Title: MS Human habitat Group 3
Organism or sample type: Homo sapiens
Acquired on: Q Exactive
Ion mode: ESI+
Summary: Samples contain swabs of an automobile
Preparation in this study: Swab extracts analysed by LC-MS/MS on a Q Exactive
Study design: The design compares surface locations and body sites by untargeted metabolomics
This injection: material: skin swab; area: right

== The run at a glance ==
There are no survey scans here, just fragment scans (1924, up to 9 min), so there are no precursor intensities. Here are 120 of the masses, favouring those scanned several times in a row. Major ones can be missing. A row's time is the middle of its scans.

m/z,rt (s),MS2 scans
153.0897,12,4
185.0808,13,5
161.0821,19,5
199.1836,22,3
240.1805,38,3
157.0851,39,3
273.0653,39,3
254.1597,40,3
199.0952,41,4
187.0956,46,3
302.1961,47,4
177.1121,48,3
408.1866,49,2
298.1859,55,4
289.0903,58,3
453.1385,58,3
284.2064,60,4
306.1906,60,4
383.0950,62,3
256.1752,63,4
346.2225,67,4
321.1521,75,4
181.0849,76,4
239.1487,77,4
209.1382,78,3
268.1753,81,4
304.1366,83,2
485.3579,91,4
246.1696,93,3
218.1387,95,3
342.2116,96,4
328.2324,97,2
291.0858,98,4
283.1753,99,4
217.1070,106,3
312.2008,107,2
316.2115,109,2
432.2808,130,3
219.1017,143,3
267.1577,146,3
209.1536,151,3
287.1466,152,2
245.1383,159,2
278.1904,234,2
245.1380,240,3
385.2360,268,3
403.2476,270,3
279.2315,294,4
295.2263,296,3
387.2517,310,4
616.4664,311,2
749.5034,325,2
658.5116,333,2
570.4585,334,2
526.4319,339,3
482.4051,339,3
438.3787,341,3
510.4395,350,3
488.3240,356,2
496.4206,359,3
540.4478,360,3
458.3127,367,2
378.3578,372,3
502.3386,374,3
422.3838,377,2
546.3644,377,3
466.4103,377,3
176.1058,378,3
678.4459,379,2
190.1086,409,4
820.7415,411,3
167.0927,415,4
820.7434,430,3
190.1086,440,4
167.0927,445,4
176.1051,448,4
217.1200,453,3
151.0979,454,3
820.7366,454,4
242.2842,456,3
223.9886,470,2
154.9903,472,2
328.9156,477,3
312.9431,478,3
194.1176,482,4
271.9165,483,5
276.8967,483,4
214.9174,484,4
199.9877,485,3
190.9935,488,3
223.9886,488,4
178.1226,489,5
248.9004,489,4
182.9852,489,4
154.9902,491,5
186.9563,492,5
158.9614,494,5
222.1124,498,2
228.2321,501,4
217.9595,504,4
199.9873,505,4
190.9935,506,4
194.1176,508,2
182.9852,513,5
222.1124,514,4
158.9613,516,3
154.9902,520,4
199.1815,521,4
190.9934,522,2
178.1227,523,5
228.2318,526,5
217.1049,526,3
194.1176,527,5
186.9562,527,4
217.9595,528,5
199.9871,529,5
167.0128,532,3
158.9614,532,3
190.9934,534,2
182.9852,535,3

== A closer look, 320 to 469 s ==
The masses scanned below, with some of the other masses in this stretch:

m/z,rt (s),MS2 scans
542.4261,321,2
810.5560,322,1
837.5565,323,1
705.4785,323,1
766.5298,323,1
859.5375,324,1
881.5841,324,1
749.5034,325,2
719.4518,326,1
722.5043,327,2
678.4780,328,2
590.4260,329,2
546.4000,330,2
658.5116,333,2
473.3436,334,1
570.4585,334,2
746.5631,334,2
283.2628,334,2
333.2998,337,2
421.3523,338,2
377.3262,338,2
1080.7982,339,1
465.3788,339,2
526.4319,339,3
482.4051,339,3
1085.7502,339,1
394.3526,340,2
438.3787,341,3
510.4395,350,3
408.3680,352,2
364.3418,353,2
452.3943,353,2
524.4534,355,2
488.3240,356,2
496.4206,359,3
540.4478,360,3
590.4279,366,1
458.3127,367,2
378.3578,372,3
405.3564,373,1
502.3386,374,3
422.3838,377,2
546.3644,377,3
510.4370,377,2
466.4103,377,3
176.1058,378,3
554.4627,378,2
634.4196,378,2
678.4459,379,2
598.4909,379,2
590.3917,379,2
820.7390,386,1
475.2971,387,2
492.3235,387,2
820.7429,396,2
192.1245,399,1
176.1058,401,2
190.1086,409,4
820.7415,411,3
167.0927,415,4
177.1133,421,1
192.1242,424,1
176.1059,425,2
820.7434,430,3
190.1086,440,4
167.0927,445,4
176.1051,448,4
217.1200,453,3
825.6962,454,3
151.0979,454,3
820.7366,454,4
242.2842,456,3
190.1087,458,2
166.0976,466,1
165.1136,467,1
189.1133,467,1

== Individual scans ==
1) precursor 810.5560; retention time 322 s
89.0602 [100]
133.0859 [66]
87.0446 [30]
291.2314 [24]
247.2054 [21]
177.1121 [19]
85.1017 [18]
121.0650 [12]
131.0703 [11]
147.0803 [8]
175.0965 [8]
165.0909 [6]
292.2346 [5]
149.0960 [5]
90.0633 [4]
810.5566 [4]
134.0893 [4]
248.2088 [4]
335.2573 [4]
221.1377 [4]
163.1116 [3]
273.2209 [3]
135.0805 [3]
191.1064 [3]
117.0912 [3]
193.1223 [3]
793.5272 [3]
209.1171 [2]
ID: Tentatively CCCCCCCCCc1ccc(OCCOCCOCCOCCOCCOCCOCCOCCOCCOCCOCCOCCOCCO)cc1 or a related isomer (C41H76O14, [M+NH4]+). Likely class: Phenol ethers.
Candidates for C41H76O14 [M+NH4]+, with the chance of each: CCCCCCCCCc1ccc(OCCOCCOCCOCCOCCOCCOCCOCCOCCOCCOCCOCCOCCO)cc1, p=23%; CCCCCCC(C)(C)c1ccc(OCCOCCOCCOCCOCCOCCOCCOCCOCCOCCOCCOCCOCCO)cc1, p=5%; CCC(C)CCC(CC)c1ccc(OCCOCCOCCOCCOCCOCCOCCOCCOCCOCCOCCOCCOCCO)cc1, p=5%; CCCCCC(C)(CC)c1ccc(OCCOCCOCCOCCOCCOCCOCCOCCOCCOCCOCCOCCOCCO)cc1, p=3%; other, p=64%
Fragment ions: 85.1017: C6H13+; 87.0446: C4H7O2+; 89.0602: C4H9O2+; 121.0650: C8H9O+; 131.0703: C6H11O3+; 147.0803: C10H11O+; 149.0960: C10H13O+; 165.0909: C10H13O2+; 175.0965: C8H15O4+; 247.2054: C17H27O+; 291.2314: C19H31O2+; 810.5566: precursor

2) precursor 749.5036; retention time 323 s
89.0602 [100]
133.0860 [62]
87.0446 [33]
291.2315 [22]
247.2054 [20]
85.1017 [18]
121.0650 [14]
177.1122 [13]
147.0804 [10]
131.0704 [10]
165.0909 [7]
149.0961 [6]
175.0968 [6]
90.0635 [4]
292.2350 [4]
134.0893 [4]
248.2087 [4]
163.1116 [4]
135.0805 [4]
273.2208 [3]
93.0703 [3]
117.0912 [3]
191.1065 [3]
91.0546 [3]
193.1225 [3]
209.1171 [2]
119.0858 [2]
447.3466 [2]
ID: Tentatively CCCCCCCCCc1ccc(OCCOCCOCCOCCOCCOCCOCCOCCOCCOCCOCCOCCO)cc1 or a related isomer (C39H72O13, [M+H]+). Likely class: Phenol ethers.
Candidates for C39H72O13 [M+H]+, with the chance of each: CCCCCCCCCc1ccc(OCCOCCOCCOCCOCCOCCOCCOCCOCCOCCOCCOCCO)cc1, p=38%; other, p=62%
Fragment ions: 85.1017: C6H13+; 87.0446: C4H7O2+; 89.0602: C4H9O2+; 121.0650: C8H9O+; 131.0704: C6H11O3+; 147.0804: C10H11O+; 149.0961: C10H13O+; 165.0909: C10H13O2+; 175.0968: C8H15O4+; 247.2054: C17H27O+; 291.2315: C19H31O2+

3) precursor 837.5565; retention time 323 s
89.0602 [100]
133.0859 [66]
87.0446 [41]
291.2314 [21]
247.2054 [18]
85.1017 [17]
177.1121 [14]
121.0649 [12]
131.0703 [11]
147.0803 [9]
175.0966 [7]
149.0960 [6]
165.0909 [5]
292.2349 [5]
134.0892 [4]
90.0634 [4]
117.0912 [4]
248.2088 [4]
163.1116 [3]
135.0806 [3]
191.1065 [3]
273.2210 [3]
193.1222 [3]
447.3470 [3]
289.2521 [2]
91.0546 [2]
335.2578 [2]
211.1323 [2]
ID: Tentatively CCCCCCCCCc1ccc(OCCOCCOCCOCCOCCOCCOCCOCCOCCOCCOCCOCCOCCOCCO)cc1 or a related isomer (C43H80O15, [M+H]+). Likely class: Phenol ethers.
Candidates for C43H80O15 [M+H]+, with the chance of each: CCCCCCCCCc1ccc(OCCOCCOCCOCCOCCOCCOCCOCCOCCOCCOCCOCCOCCOCCO)cc1, p=42%; CCC(C)CCC(CC)c1ccc(OCCOCCOCCOCCOCCOCCOCCOCCOCCOCCOCCOCCOCCOCCO)cc1, p=3%; other, p=55%
Fragment ions: 85.1017: C6H13+; 87.0446: C4H7O2+; 89.0602: C4H9O2+; 121.0649: C8H9O+; 131.0703: C6H11O3+; 147.0803: C10H11O+; 149.0960: C10H13O+; 165.0909: C10H13O2+; 175.0966: C8H15O4+; 247.2054: C17H27O+; 291.2314: C19H31O2+

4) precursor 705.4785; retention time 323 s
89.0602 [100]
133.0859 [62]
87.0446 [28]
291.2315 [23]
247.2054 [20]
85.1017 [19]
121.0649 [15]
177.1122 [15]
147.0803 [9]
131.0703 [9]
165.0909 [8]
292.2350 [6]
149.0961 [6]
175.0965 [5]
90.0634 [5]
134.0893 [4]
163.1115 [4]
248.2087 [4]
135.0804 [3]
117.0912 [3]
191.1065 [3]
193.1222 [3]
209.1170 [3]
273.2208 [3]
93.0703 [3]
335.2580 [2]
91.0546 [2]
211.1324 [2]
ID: Tentatively CCCCCCCCCc1ccc(OCCOCCOCCOCCOCCOCCOCCOCCOCCOCCOCCO)cc1 or a related isomer (C37H68O12, [M+H]+). Likely class: Phenol ethers.
Candidates for C37H68O12 [M+H]+, with the chance of each: CCCCCCCCCc1ccc(OCCOCCOCCOCCOCCOCCOCCOCCOCCOCCOCCO)cc1, p=38%; CCCCCCC(C)(C)c1ccc(OCCOCCOCCOCCOCCOCCOCCOCCOCCOCCOCCO)cc1, p=4%; CCC(C)CCC(CC)c1ccc(OCCOCCOCCOCCOCCOCCOCCOCCOCCOCCOCCO)cc1, p=3%; other, p=55%
Fragment ions: 85.1017: C6H13+; 87.0446: C4H7O2+; 89.0602: C4H9O2+; 121.0649: C8H9O+; 131.0703: C6H11O3+; 147.0803: C10H11O+; 149.0961: C10H13O+; 163.1115: C11H15O+; 165.0909: C10H13O2+; 175.0965: C8H15O4+; 247.2054: C17H27O+; 291.2315: C19H31O2+

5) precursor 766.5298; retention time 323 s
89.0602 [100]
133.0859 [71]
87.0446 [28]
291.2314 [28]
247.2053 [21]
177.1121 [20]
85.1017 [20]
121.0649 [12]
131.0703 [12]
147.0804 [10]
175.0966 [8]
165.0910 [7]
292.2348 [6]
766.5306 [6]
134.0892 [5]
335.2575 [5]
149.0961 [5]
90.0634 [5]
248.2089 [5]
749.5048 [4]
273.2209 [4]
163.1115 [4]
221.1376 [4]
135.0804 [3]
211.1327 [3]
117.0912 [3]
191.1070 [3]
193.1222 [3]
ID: Elutes with scan 2, and together they fit one molecule, C39H72O13, as [M+H]+ there and [M+NH4]+ here. Tentatively CCCCCCCCCc1ccc(OCCOCCOCCOCCOCCOCCOCCOCCOCCOCCOCCOCCO)cc1 or a related isomer (C39H72O13, [M+NH4]+).
Candidates for C39H72O13 [M+NH4]+, with the chance of each: CCCCCCCCCc1ccc(OCCOCCOCCOCCOCCOCCOCCOCCOCCOCCOCCOCCO)cc1, p=33%; CCCCCCC(C)(C)c1ccc(OCCOCCOCCOCCOCCOCCOCCOCCOCCOCCOCCOCCO)cc1, p=4%; other, p=63%
Fragment ions: 85.1017: C6H13+; 87.0446: C4H7O2+; 89.0602: C4H9O2+; 121.0649: C8H9O+; 131.0703: C6H11O3+; 147.0804: C10H11O+; 149.0961: C10H13O+; 165.0910: C10H13O2+; 175.0966: C8H15O4+; 247.2053: C17H27O+; 273.2209: C19H29O+; 291.2314: C19H31O2+; 335.2575: C21H35O3+; 749.5048: C39H73O13+ (loss of NH3); 766.5306: precursor

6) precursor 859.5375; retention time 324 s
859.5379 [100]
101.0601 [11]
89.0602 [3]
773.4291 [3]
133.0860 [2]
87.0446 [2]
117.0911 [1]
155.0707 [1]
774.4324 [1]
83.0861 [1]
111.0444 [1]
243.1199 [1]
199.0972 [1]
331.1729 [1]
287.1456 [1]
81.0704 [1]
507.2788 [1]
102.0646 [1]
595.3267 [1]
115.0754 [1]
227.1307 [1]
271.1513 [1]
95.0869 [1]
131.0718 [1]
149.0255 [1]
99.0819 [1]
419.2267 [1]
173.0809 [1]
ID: Appears at about the same time as scan 3, and the two masses fit one molecule, C43H80O15, as [M+H]+ there and [M+Na]+ here. Tentatively CCCCCCCCCc1ccc(OCCOCCOCCOCCOCCOCCOCCOCCOCCOCCOCCOCCOCCOCCO)cc1 or a related isomer (C43H80O15, [M+Na]+). Another ion of the same compound would help confirm this.
Fragment ions: 81.0704: C6H9+; 83.0861: C6H11+; 87.0446: C4H7O2+; 89.0602: C4H9O2+; 101.0601: C5H9O2+; 111.0444: C6H7O2+; 115.0754: C6H11O2+; 117.0911: C6H13O2+; 155.0707: C8H11O3+; 173.0809: C8H13O4+; 199.0972: C10H15O4+; 243.1199: C10H20NaO5+; 271.1513: C12H24NaO5+; 331.1729: C14H28NaO7+; 773.4291: C37H66NaO15+ (loss of C6H14); 859.5379: precursor

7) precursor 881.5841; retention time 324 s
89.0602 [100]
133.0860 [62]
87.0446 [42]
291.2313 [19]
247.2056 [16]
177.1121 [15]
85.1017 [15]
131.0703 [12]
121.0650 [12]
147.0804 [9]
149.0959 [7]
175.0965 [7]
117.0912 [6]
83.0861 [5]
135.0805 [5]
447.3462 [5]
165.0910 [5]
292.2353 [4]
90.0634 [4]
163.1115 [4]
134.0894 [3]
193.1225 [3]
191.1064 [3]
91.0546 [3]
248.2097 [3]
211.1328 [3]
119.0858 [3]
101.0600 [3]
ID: Tentatively CCCCCCCCCc1ccc(OCCOCCOCCOCCOCCOCCOCCOCCOCCOCCOCCOCCOCCOCCOCCO)cc1 or a related isomer (C45H84O16, [M+H]+).
Candidates for C45H84O16 [M+H]+, with the chance of each: CCCCCCCCCc1ccc(OCCOCCOCCOCCOCCOCCOCCOCCOCCOCCOCCOCCOCCOCCOCCO)cc1, p=41%; CCC(C)CCC(CC)c1ccc(OCCOCCOCCOCCOCCOCCOCCOCCOCCOCCOCCOCCOCCOCCOCCO)cc1, p=4%; other, p=55%
Fragment ions: 83.0861: C6H11+; 85.1017: C6H13+; 87.0446: C4H7O2+; 89.0602: C4H9O2+; 117.0912: C6H13O2+; 121.0650: C8H9O+; 131.0703: C6H11O3+; 135.0805: C9H11O+; 147.0804: C10H11O+; 149.0959: C10H13O+; 165.0910: C10H13O2+; 175.0965: C8H15O4+; 247.2056: C17H27O+; 291.2313: C19H31O2+; 447.3462: C28H47O4+

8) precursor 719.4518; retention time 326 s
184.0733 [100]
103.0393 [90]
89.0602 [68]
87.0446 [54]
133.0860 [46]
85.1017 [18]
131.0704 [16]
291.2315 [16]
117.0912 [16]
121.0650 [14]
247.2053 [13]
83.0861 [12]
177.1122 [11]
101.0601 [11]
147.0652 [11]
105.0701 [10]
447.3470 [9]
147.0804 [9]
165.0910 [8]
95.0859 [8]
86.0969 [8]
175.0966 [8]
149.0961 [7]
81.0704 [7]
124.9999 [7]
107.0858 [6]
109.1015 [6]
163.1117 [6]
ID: Small ions: 121.0650 C8H9O+, 117.0912 C6H13O2+, 109.1015 C8H13+, 107.0858 C8H11+, 105.0701 C8H9+, 103.0393 C4H7O3+, 101.0601 C5H9O2+, 95.0859 C7H11+, 89.0602 C4H9O2+, 87.0446 C4H7O2+, 86.0969 C5H12N+, 85.1017 C6H13+, 83.0861 C6H11+, 81.0704 C6H9+. Possible markers: 89.0602 (polyethylene glycol unit).

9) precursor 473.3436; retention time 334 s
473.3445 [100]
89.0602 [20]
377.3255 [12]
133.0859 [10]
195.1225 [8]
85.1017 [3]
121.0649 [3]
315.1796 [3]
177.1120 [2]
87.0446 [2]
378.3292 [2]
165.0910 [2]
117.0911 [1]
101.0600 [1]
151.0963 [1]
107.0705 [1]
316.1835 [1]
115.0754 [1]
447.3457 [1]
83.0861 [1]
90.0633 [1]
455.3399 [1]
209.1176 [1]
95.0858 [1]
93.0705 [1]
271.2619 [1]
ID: Tentatively Hexaethylene glycol monododecyl ether, CCCCCCCCCCCCOCCOCCOCCOCCOCCOCCO or a related isomer (C24H50O7, [M+Na]+). Likely class: Organooxygen compounds. Another ion of the same compound would help confirm this.
Fragment ions: 83.0861: C6H11+; 85.1017: C6H13+; 87.0446: C4H7O2+; 101.0600: C5H9O2+; 107.0705: C4H11O3+; 115.0754: C6H11O2+; 117.0911: C6H13O2+; 121.0649: C8H9O+; 151.0963: C6H15O4+; 165.0910: C10H13O2+; 195.1225: C8H19O5+; 315.1796: C14H28NaO6+; 377.3255: C21H45O5+ (loss of C3H5NaO2); 473.3445: precursor

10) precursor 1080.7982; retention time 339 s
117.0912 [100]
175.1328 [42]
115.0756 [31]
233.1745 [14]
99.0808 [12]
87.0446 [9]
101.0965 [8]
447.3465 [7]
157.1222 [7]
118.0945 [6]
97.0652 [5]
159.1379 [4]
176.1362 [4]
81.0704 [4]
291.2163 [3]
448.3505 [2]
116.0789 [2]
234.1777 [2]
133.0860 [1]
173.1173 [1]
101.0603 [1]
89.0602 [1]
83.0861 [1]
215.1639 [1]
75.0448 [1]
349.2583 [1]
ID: Tentatively CC(O)COC(C)COC(C)COC(C)COC(C)COC(C)COC(C)COC(C)COC(C)COC(C)COC(C)COC(C)COC(C)COC(C)COC(C)COC(C)COC(C)COC(C)CO (C54H110O19, [M+NH4]+). Likely class: Organooxygen compounds.
Candidates for C54H110O19 [M+NH4]+, with the chance of each: CC(O)COC(C)COC(C)COC(C)COC(C)COC(C)COC(C)COC(C)COC(C)COC(C)COC(C)COC(C)COC(C)COC(C)COC(C)COC(C)COC(C)COC(C)CO, p=64%; other, p=36%
Fragment ions: 87.0446: C4H7O2+; 97.0652: C6H9O+; 99.0808: C6H11O+; 101.0965: C6H13O+; 115.0756: C6H11O2+; 117.0912: C6H13O2+; 157.1222: C9H17O2+; 175.1328: C9H19O3+; 233.1745: C12H25O4+; 447.3465: C28H47O4+

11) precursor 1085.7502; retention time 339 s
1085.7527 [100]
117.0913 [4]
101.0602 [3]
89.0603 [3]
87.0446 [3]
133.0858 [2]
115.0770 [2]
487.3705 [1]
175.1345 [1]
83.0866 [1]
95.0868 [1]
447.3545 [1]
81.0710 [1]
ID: Appears at about the same time as scan 10, and the two masses fit one molecule, C54H110O19, as [M+NH4]+ there and [M+Na]+ here. That would make the ion C54H110NaO19+.
Candidates for C54H110O19 [M+Na]+, with the chance of each: CC(O)COC(C)COC(C)COC(C)COC(C)COC(C)COC(C)COC(C)COC(C)COC(C)COC(C)COC(C)COC(C)COC(C)COC(C)COC(C)COC(C)COC(C)CO, p=23%; other, p=77%
Fragment ions: 81.0710: C6H9+; 83.0866: C6H11+; 87.0446: C4H7O2+; 89.0603: C4H9O2+; 101.0602: C5H9O2+; 117.0913: C6H13O2+; 1085.7527: precursor

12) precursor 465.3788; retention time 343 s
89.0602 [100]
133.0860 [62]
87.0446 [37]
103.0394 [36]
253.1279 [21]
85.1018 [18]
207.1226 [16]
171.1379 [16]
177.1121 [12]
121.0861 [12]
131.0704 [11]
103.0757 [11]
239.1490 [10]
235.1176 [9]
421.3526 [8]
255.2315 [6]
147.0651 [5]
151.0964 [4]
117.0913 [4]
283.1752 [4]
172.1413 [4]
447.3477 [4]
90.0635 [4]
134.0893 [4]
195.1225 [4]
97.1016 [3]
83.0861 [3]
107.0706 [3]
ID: Ion C25H53O7+, likely [M+H]+ of C25H52O7; structure open. Likely class: Organooxygen compounds. This scan alone may not settle the call.
Fragment ions: 85.1018: C6H13+; 87.0446: C4H7O2+; 103.0394: C4H7O3+; 103.0757: C5H11O2+; 117.0913: C6H13O2+; 121.0861: C5H13O3+; 131.0704: C6H11O3+; 147.0651: C6H11O4+; 151.0964: C6H15O4+; 171.1379: C10H19O2+; 207.1226: C9H19O5+; 235.1176: C10H19O6+; 239.1490: C10H23O6+; 253.1279: C10H21O7+; 255.2315: C16H31O2+; 283.1752: C12H27O7+; 421.3526: C23H49O6+ (loss of C2H4O)

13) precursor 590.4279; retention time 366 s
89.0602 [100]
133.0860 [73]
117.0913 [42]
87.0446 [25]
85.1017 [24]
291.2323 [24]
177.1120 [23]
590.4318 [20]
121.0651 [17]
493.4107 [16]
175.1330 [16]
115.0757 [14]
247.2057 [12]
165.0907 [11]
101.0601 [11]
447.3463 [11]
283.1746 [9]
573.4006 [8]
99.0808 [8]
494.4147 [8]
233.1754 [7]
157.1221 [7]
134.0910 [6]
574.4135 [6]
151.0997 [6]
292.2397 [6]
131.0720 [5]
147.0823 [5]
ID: Tentative composition C31H60NO9+. Likely class: Phenol ethers.
Candidates for C31H56O9 [M+NH4]+, with the chance of each: CCCCCCCCCc1ccc(OCCOCCOCCOCCOCCOCCOCCOCCO)cc1, p=48%; other, p=52%
Fragment ions: 85.1017: C6H13+; 87.0446: C4H7O2+; 99.0808: C6H11O+; 101.0601: C5H9O2+; 115.0757: C6H11O2+; 117.0913: C6H13O2+; 121.0651: C8H9O+; 157.1221: C9H17O2+; 165.0907: C10H13O2+; 175.1330: C9H19O3+; 233.1754: C12H25O4+; 247.2057: C17H27O+; 283.1746: C12H27O7+; 291.2323: C19H31O2+; 447.3463: C28H47O4+; 493.4107: C27H57O7+ (loss of C4H3NO2); 573.4006: C31H57O9+ (loss of NH3); 590.4318: precursor

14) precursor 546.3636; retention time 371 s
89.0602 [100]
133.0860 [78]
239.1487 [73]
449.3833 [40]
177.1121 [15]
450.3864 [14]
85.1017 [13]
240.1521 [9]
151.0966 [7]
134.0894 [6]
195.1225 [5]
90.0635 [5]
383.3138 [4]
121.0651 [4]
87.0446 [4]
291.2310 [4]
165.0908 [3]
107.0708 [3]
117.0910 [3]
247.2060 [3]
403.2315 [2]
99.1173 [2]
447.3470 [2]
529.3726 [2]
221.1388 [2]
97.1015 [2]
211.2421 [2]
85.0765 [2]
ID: Ion C25H56NO9S+, likely [M+NH4]+ of C25H52O9S; structure open. Likely class: Organic sulfuric acids and derivatives.
Candidates for C25H52O9S [M+NH4]+, with the chance of each: CCCCCCCCCCCCCCCOCCOCCOCCOCCOCCOS(=O)(=O)O, p=47%; other, p=53%
Fragment ions: 85.1017: C6H13+; 89.0602: C4H9O2+; 151.0966: C6H15O4+; 195.1225: C8H19O5+; 239.1487: C10H23O6+; 449.3833: C25H53O6+ (loss of H3NO3S)

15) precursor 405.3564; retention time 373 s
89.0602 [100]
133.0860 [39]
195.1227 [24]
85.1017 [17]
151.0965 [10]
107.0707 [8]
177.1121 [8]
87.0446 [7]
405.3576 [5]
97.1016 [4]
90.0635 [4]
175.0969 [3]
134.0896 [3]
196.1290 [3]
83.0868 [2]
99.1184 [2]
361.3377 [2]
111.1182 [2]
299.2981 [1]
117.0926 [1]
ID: Ion formula C23H49O5+; adduct and structure open. Likely class: Organooxygen compounds.
Fragment ions: 85.1017: C6H13+; 87.0446: C4H7O2+; 97.1016: C7H13+; 107.0707: C4H11O3+; 151.0965: C6H15O4+; 195.1227: C8H19O5+; 405.3576: precursor

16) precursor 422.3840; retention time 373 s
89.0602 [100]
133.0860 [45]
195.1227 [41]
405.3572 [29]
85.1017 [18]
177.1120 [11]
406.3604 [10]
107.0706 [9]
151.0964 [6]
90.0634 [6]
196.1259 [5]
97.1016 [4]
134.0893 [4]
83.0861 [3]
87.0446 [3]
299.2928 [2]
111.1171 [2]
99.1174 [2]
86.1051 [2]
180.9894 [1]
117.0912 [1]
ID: Tentatively 2-[2-[2-(2-pentadecoxyethoxy)ethoxy]ethoxy]ethanol, CCCCCCCCCCCCCCCOCCOCCOCCOCCO or a related isomer (C23H48O5, [M+NH4]+). Likely class: Organooxygen compounds.
Fragment ions: 85.1017: C6H13+; 107.0706: C4H11O3+; 151.0964: C6H15O4+; 195.1227: C8H19O5+; 405.3572: C23H49O5+ (loss of NH3)

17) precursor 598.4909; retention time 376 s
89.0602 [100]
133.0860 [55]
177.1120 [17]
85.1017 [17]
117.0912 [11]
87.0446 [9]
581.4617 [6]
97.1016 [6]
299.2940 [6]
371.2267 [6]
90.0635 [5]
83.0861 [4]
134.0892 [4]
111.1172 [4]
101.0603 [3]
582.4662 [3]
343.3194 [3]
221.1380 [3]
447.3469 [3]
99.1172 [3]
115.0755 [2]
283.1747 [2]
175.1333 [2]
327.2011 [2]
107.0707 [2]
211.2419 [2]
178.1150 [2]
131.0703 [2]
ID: Ion formula C31H68NO9+; adduct and structure open. Likely class: Organooxygen compounds.
Fragment ions: 83.0861: C6H11+; 85.1017: C6H13+; 87.0446: C4H7O2+; 97.1016: C7H13+; 117.0912: C6H13O2+; 299.2940: C19H39O2+; 371.2267: C16H35O9+; 581.4617: C31H65O9+ (loss of NH3)

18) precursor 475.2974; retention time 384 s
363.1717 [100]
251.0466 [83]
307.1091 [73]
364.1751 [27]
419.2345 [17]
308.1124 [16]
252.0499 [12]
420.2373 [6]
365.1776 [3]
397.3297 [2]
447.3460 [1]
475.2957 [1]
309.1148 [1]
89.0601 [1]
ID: Ion C28H44O4P+, likely [M+H]+ of C28H43O4P; structure open. Likely class: Organic phosphoric acids and derivatives.
Fragment ions: 251.0466: C12H12O4P+; 307.1091: C16H20O4P+; 363.1717: C20H28O4P+; 419.2345: C24H36O4P+ (loss of C4H8); 475.2957: precursor

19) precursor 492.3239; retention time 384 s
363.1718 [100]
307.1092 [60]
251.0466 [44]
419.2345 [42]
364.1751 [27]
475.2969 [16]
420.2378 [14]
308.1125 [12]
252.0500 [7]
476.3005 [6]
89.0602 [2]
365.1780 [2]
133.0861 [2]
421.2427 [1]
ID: Elutes with scan 18, and together they fit one molecule, C28H43O4P, as [M+H]+ there and [M+NH4]+ here. Tentatively bis(2,4-ditert-butylphenyl) hydrogen phosphate, CC(C)(C)c1ccc(OP(=O)(O)Oc2ccc(C(C)(C)C)cc2C(C)(C)C)c(C(C)(C)C)c1 (C28H43O4P, [M+NH4]+). Likely class: Organic phosphoric acids and derivatives.
Candidates for C28H43O4P [M+NH4]+, with the chance of each: bis(2,4-ditert-butylphenyl) hydrogen phosphate, CC(C)(C)c1ccc(OP(=O)(O)Oc2ccc(C(C)(C)C)cc2C(C)(C)C)c(C(C)(C)C)c1, p=64%; bis(2,6-ditert-butylphenyl) hydrogen phosphate, CC(C)(C)c1cccc(C(C)(C)C)c1OP(=O)(O)Oc1c(C(C)(C)C)cccc1C(C)(C)C, p=4%; bis(3,5-ditert-butylphenyl) hydrogen phosphate, CC(C)(C)c1cc(OP(=O)(O)Oc2cc(C(C)(C)C)cc(C(C)(C)C)c2)cc(C(C)(C)C)c1, p=3%; other, p=29%
Fragment ions: 251.0466: C12H12O4P+; 307.1092: C16H20O4P+; 363.1718: C20H28O4P+; 419.2345: C24H36O4P+ (loss of C4H11N); 475.2969: C28H44O4P+ (loss of NH3)

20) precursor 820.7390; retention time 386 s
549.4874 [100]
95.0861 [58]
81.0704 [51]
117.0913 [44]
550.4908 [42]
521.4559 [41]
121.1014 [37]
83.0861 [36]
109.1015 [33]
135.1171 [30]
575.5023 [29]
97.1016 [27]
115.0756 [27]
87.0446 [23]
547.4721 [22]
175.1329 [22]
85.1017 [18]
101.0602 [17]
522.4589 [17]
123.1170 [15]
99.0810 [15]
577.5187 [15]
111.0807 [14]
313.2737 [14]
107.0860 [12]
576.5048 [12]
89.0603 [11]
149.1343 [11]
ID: triacylglycerol; TG 48:2; C51H94O6; [M+NH4]+.
Fragment ions: 81.0704: C6H9+; 83.0861: C6H11+; 85.1017: C6H13+; 87.0446: C4H7O2+; 95.0861: C7H11+; 97.1016: C7H13+; 99.0810: C6H11O+; 101.0602: C5H9O2+; 107.0860: C8H11+; 109.1015: C8H13+; 111.0807: C7H11O+; 115.0756: C6H11O2+; 117.0913: C6H13O2+; 121.1014: C9H13+; 123.1170: C9H15+; 135.1171: C10H15+; 175.1329: C9H19O3+; 313.2737: C19H37O3+; 521.4559: C33H61O4+; 547.4721: C35H63O4+; 549.4874: C35H65O4+; 575.5023: C37H67O4+; 577.5187: C37H69O4+

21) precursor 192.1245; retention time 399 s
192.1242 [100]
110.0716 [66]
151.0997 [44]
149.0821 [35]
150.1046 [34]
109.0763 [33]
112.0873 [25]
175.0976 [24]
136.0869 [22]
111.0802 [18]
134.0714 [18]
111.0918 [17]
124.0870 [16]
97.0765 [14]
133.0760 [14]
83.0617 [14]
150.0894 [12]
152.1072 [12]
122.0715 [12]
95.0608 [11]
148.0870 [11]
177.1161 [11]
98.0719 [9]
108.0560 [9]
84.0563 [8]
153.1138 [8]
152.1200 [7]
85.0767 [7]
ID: Ion formula C9H14N5+; adduct and structure open.
Fragment ions: 84.0563: C3H6N3+; 85.0767: C4H9N2+; 95.0608: C5H7N2+ (loss of C4H7N3); 97.0765: C5H9N2+ (loss of C4H5N3); 98.0719: C4H8N3+ (loss of C5H6N2); 108.0560: C5H6N3+ (loss of C4H8N2); 109.0763: C6H9N2+ (loss of C3H5N3); 110.0716: C5H8N3+ (loss of C4H6N2); 111.0918: C6H11N2+ (loss of C3H3N3); 112.0873: C5H10N3+ (loss of C4H4N2); 122.0715: C6H8N3+ (loss of C3H6N2); 124.0870: C6H10N3+ (loss of C3H4N2); 134.0714: C7H8N3+ (loss of C2H6N2); 136.0869: C7H10N3+ (loss of C2H4N2); 148.0870: C8H10N3+ (loss of CH4N2); 149.0821: C7H9N4+ (loss of C2H5N); 150.0894: C7H10N4+•; 153.1138: C7H13N4+ (loss of C2HN); 175.0976: C9H11N4+ (loss of NH3); 192.1242: precursor

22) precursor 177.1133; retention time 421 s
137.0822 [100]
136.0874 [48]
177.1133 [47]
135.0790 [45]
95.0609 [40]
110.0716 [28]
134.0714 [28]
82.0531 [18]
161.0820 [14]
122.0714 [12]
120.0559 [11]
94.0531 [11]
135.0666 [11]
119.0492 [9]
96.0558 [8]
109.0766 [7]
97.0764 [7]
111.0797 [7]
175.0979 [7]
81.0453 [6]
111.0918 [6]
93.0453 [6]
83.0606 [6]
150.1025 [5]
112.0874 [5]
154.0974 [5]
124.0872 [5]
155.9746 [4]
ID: Ion formula C9H13N4+; adduct and structure open.
Fragment ions: 81.0453: C4H5N2+ (loss of C5H8N2); 83.0606: C4H7N2+ (loss of C5H6N2); 93.0453: C5H5N2+ (loss of C4H8N2); 94.0531: C5H6N2+•; 95.0609: C5H7N2+ (loss of C4H6N2); 96.0558: C4H6N3+ (loss of C5H7N); 97.0764: C5H9N2+ (loss of C4H4N2); 109.0766: C6H9N2+ (loss of C3H4N2); 110.0716: C5H8N3+ (loss of C4H5N); 111.0918: C6H11N2+ (loss of C3H2N2); 112.0874: C5H10N3+ (loss of C4H3N); 120.0559: C6H6N3+ (loss of C3H7N); 122.0714: C6H8N3+ (loss of C3H5N); 124.0872: C6H10N3+ (loss of C3H3N); 134.0714: C7H8N3+ (loss of C2H5N); 135.0666: C6H7N4+ (loss of C3H6); 135.0790: C7H9N3+•; 136.0874: C7H10N3+ (loss of C2H3N); 137.0822: C6H9N4+ (loss of C3H4); 150.1025: C8H12N3+ (loss of HCN); 161.0820: C8H9N4+ (loss of CH4)

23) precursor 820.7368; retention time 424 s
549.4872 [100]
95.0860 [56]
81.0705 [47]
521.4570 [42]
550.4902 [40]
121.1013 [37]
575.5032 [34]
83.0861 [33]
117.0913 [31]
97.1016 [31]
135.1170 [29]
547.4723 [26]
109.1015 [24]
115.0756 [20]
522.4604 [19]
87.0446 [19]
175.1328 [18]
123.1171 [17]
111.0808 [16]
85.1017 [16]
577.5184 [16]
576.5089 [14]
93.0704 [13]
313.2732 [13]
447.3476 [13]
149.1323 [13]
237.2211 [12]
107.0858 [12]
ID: Level 3: TG 48:2 | C51H94O6 | [M+NH4]+. Sum composition; the individual chains are not resolved.
Fragment ions: 81.0705: C6H9+; 83.0861: C6H11+; 85.1017: C6H13+; 87.0446: C4H7O2+; 93.0704: C7H9+; 95.0860: C7H11+; 97.1016: C7H13+; 107.0858: C8H11+; 109.1015: C8H13+; 111.0808: C7H11O+; 115.0756: C6H11O2+; 117.0913: C6H13O2+; 121.1013: C9H13+; 123.1171: C9H15+; 135.1170: C10H15+; 149.1323: C11H17+; 175.1328: C9H19O3+; 237.2211: C16H29O+; 313.2732: C19H37O3+; 447.3476: C28H47O4+; 521.4570: C33H61O4+; 547.4723: C35H63O4+; 549.4872: C35H65O4+; 575.5032: C37H67O4+; 577.5184: C37H69O4+

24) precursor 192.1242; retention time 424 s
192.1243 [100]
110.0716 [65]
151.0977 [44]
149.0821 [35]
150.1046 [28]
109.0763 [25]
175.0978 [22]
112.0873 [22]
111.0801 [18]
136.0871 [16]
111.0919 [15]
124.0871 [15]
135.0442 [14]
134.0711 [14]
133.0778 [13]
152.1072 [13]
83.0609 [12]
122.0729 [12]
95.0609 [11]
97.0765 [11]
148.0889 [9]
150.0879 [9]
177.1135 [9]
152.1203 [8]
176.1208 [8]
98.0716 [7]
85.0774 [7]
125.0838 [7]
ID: Ion formula C9H14N5+; adduct and structure open.
Fragment ions: 83.0609: C4H7N2+; 95.0609: C5H7N2+ (loss of C4H7N3); 97.0765: C5H9N2+ (loss of C4H5N3); 98.0716: C4H8N3+ (loss of C5H6N2); 109.0763: C6H9N2+ (loss of C3H5N3); 110.0716: C5H8N3+ (loss of C4H6N2); 111.0919: C6H11N2+ (loss of C3H3N3); 112.0873: C5H10N3+ (loss of C4H4N2); 124.0871: C6H10N3+ (loss of C3H4N2); 134.0711: C7H8N3+ (loss of C2H6N2); 136.0871: C7H10N3+ (loss of C2H4N2); 149.0821: C7H9N4+ (loss of C2H5N); 151.0977: C7H11N4+ (loss of C2H3N); 175.0978: C9H11N4+ (loss of NH3); 192.1243: precursor

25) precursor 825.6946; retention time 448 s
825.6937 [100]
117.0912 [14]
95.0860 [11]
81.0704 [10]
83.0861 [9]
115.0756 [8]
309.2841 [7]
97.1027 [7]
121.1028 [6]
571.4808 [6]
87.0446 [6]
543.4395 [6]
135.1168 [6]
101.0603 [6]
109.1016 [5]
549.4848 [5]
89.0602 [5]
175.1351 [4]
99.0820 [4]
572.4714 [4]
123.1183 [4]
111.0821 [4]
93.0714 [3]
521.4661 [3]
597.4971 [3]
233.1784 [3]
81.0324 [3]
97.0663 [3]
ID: Tentative composition C51H94NaO6+.
Fragment ions: 81.0704: C6H9+; 83.0861: C6H11+; 87.0446: C4H7O2+; 95.0860: C7H11+; 101.0603: C5H9O2+; 109.1016: C8H13+; 115.0756: C6H11O2+; 117.0912: C6H13O2+; 135.1168: C10H15+; 549.4848: C33H66NaO4+; 825.6937: precursor

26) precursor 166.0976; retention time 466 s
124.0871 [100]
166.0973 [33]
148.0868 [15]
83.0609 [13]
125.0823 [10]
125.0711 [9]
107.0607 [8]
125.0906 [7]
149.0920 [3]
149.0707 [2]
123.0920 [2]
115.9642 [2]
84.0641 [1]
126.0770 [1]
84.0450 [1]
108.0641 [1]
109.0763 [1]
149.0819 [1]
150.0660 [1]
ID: Ion formula C8H12N3O+; adduct and structure open.
Fragment ions: 83.0609: C4H7N2+ (loss of C4H5NO); 107.0607: C6H7N2+ (loss of C2H5NO); 124.0871: C6H10N3+ (loss of C2H2O); 125.0711: C6H9N2O+ (loss of C2H3N); 148.0868: C8H10N3+ (loss of H2O); 166.0973: precursor

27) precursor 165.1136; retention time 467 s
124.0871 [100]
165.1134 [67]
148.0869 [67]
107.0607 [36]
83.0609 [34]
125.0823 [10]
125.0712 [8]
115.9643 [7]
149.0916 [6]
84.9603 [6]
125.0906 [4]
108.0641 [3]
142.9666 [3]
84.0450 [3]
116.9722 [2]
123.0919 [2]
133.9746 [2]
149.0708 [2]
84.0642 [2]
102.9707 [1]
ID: Ion formula C8H13N4+; adduct and structure open.
Fragment ions: 83.0609: C4H7N2+ (loss of C4H6N2); 107.0607: C6H7N2+ (loss of C2H6N2); 124.0871: C6H10N3+ (loss of C2H3N); 125.0823: C5H9N4+ (loss of C3H4); 148.0869: C8H10N3+ (loss of NH3); 165.1134: precursor

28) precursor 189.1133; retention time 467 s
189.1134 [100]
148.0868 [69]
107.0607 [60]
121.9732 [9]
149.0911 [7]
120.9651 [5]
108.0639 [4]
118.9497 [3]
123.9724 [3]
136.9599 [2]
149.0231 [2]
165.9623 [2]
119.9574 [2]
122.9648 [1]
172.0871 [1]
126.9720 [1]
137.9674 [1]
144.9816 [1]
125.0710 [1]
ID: Ion formula C10H13N4+; adduct and structure open.
Fragment ions: 107.0607: C6H7N2+ (loss of C4H6N2); 148.0868: C8H10N3+ (loss of C2H3N); 189.1134: precursor

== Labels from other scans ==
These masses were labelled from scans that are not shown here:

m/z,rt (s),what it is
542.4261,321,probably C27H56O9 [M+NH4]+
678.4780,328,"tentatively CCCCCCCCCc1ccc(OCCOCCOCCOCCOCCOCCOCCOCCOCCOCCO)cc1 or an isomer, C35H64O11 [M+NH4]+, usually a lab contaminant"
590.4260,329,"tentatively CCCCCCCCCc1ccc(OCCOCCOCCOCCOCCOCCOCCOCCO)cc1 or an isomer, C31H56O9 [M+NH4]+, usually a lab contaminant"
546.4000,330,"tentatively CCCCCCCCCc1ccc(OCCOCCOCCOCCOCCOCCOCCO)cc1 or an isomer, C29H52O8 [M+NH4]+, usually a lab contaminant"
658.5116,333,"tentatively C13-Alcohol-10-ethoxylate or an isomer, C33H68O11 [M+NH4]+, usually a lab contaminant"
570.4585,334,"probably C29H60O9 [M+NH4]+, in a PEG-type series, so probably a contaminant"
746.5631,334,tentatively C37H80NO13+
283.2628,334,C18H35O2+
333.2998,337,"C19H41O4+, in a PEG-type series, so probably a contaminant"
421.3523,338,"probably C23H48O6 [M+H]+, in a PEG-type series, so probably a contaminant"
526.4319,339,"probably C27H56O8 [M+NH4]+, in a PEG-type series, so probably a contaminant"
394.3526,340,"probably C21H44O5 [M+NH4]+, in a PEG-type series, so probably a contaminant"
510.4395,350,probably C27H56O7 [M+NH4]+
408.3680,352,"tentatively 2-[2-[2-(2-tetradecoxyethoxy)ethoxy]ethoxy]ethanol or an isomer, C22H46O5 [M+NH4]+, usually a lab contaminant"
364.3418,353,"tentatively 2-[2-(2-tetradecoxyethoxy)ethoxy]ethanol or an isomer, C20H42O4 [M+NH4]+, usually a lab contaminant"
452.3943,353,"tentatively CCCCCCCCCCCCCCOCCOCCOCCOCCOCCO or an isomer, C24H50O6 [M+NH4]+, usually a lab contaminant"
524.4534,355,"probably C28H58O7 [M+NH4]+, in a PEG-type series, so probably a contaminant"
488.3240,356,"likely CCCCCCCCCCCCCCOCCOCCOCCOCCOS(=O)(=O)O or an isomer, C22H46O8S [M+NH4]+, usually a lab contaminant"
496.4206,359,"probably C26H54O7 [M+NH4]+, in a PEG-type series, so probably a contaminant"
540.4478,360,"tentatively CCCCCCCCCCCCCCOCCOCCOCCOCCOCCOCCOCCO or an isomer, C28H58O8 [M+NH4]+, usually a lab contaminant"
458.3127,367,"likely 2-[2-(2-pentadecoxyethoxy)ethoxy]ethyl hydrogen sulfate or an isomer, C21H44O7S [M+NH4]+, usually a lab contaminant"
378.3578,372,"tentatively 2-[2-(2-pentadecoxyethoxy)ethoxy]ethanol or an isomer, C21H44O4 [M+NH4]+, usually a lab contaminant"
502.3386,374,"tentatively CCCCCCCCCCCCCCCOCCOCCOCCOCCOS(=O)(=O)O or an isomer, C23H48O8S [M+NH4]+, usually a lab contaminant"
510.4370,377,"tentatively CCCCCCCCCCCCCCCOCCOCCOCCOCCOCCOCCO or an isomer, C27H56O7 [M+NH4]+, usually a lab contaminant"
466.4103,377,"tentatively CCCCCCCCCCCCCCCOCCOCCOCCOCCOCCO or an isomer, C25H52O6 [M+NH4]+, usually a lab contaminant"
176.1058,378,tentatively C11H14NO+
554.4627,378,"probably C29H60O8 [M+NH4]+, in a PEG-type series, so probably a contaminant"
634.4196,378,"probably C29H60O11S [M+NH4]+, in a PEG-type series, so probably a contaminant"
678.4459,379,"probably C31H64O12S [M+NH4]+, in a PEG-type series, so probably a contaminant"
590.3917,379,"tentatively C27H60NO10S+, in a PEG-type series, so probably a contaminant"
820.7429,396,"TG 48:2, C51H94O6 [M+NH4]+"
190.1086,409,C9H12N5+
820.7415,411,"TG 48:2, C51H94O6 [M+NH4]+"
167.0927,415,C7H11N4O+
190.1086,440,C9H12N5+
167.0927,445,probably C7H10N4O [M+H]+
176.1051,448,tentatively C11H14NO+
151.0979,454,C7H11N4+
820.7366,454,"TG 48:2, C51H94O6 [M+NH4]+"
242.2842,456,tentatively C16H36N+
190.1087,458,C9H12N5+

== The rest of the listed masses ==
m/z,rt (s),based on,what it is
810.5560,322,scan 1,"tentatively CCCCCCCCCc1ccc(OCCOCCOCCOCCOCCOCCOCCOCCOCCOCCOCCOCCOCCO)cc1 or an isomer, C41H76O14 [M+NH4]+, usually a lab contaminant"
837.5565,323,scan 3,"tentatively CCCCCCCCCc1ccc(OCCOCCOCCOCCOCCOCCOCCOCCOCCOCCOCCOCCOCCOCCO)cc1 or an isomer, C43H80O15 [M+H]+, usually a lab contaminant"
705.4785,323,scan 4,"tentatively CCCCCCCCCc1ccc(OCCOCCOCCOCCOCCOCCOCCOCCOCCOCCOCCO)cc1 or an isomer, C37H68O12 [M+H]+, usually a lab contaminant"
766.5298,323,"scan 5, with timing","probably [M+NH4]+ of the molecule that gives 749.5034 (C39H72O13), usually a lab contaminant"
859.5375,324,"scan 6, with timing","probably [M+Na]+ of the molecule that gives 837.5565 (C43H80O15), usually a lab contaminant"
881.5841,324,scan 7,"tentatively CCCCCCCCCc1ccc(OCCOCCOCCOCCOCCOCCOCCOCCOCCOCCOCCOCCOCCOCCOCCO)cc1 or an isomer, C45H84O16 [M+H]+, usually a lab contaminant"
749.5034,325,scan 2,"tentatively CCCCCCCCCc1ccc(OCCOCCOCCOCCOCCOCCOCCOCCOCCOCCOCCOCCO)cc1 or an isomer, C39H72O13 [M+H]+, usually a lab contaminant"
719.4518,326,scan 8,unlabelled
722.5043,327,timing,"probably [M+NH4]+ of the molecule that gives 705.4785 (C37H68O12), usually a lab contaminant"
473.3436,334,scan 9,"tentatively Hexaethylene glycol monododecyl ether or an isomer, C24H50O7 [M+Na]+, usually a lab contaminant"
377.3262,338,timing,"probably [M+H]+ of the molecule that gives 394.3526 (C21H44O5), in a PEG-type series, so probably a contaminant"
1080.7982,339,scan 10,"tentatively CC(O)COC(C)COC(C)COC(C)COC(C)COC(C)COC(C)COC(C)COC(C)COC(C)COC(C)COC(C)COC(C)COC(C)COC(C)COC(C)COC(C)COC(C)CO, C54H110O19 [M+NH4]+, usually a lab contaminant"
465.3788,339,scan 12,"probably C25H52O7 [M+H]+, in a PEG-type series, so probably a contaminant"
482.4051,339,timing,"probably [M+NH4]+ of the molecule that gives 465.3788 (C25H52O7), in a PEG-type series, so probably a contaminant"
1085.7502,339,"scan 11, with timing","probably [M+Na]+ of the molecule that gives 1080.7982 (C54H110O19), usually a lab contaminant"
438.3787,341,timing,"probably [M+NH4]+ of the molecule that gives 421.3523 (C23H48O6), in a PEG-type series, so probably a contaminant"
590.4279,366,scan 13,tentatively C31H60NO9+
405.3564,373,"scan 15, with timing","probably [M+H]+ of the molecule that gives 422.3838 (C23H48O5), usually a lab contaminant"
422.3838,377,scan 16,"tentatively 2-[2-[2-(2-pentadecoxyethoxy)ethoxy]ethoxy]ethanol or an isomer, C23H48O5 [M+NH4]+, usually a lab contaminant"
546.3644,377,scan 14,"probably C25H52O9S [M+NH4]+, in a PEG-type series, so probably a contaminant"
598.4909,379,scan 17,"C31H68NO9+, in a PEG-type series, so probably a contaminant"
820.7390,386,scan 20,"TG 48:2, C51H94O6 [M+NH4]+"
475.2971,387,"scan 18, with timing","probably [M+H]+ of the molecule that gives 492.3235 (C28H43O4P), usually a lab contaminant"
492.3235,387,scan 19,"tentatively bis(2,4-ditert-butylphenyl) hydrogen phosphate, C28H43O4P [M+NH4]+, usually a lab contaminant"
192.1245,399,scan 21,C9H14N5+
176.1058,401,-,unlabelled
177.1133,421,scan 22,C9H13N4+
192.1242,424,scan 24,C9H14N5+
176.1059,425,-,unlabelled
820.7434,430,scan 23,"TG 48:2, C51H94O6 [M+NH4]+"
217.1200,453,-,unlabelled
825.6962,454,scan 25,tentatively C51H94NaO6+
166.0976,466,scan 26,C8H12N3O+
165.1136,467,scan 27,C8H13N4+
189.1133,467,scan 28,C10H13N4+

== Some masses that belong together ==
- At 323 s, 2 masses probably come from one molecule, tentatively CCCCCCCCCc1ccc(OCCOCCOCCOCCOCCOCCOCCOCCOCCOCCOCCOCCOCCOCCO)cc1 or an isomer (C43H80O15), usually a lab contaminant: 837.5565 [M+H]+ and 859.5375 [M+Na]+.
- At 323 s, 2 masses probably come from one molecule, tentatively CCCCCCCCCc1ccc(OCCOCCOCCOCCOCCOCCOCCOCCOCCOCCOCCO)cc1 or an isomer (C37H68O12), usually a lab contaminant: 705.4785 [M+H]+ and 722.5043 [M+NH4]+.
- At 325 s, 2 masses probably come from one molecule, tentatively CCCCCCCCCc1ccc(OCCOCCOCCOCCOCCOCCOCCOCCOCCOCCOCCOCCO)cc1 or an isomer (C39H72O13), usually a lab contaminant: 749.5034 [M+H]+ and 766.5298 [M+NH4]+.
- At 338 s, 2 masses probably come from one molecule, C23H48O6, in a PEG-type series, so probably a contaminant: 421.3523 [M+H]+ and 438.3787 [M+NH4]+.
- At 339 s, 2 masses probably come from one molecule, tentatively CC(O)COC(C)COC(C)COC(C)COC(C)COC(C)COC(C)COC(C)COC(C)COC(C)COC(C)COC(C)COC(C)COC(C)COC(C)COC(C)COC(C)COC(C)CO (C54H110O19), usually a lab contaminant: 1080.7982 [M+NH4]+ and 1085.7502 [M+Na]+.
- At 339 s, 2 masses probably come from one molecule, C25H52O7, in a PEG-type series, so probably a contaminant: 465.3788 [M+H]+ and 482.4051 [M+NH4]+.
- At 340 s, 2 masses probably come from one molecule, C21H44O5, in a PEG-type series, so probably a contaminant: 394.3526 [M+NH4]+ and 377.3262 [M+H]+.
- At 377 s, 2 masses probably come from one molecule, tentatively 2-[2-[2-(2-pentadecoxyethoxy)ethoxy]ethoxy]ethanol or an isomer (C23H48O5), usually a lab contaminant: 422.3838 [M+NH4]+ and 405.3564 [M+H]+.
- At 387 s, 2 masses probably come from one molecule, tentatively bis(2,4-ditert-butylphenyl) hydrogen phosphate (C28H43O4P), usually a lab contaminant: 492.3235 [M+NH4]+ and 475.2971 [M+H]+.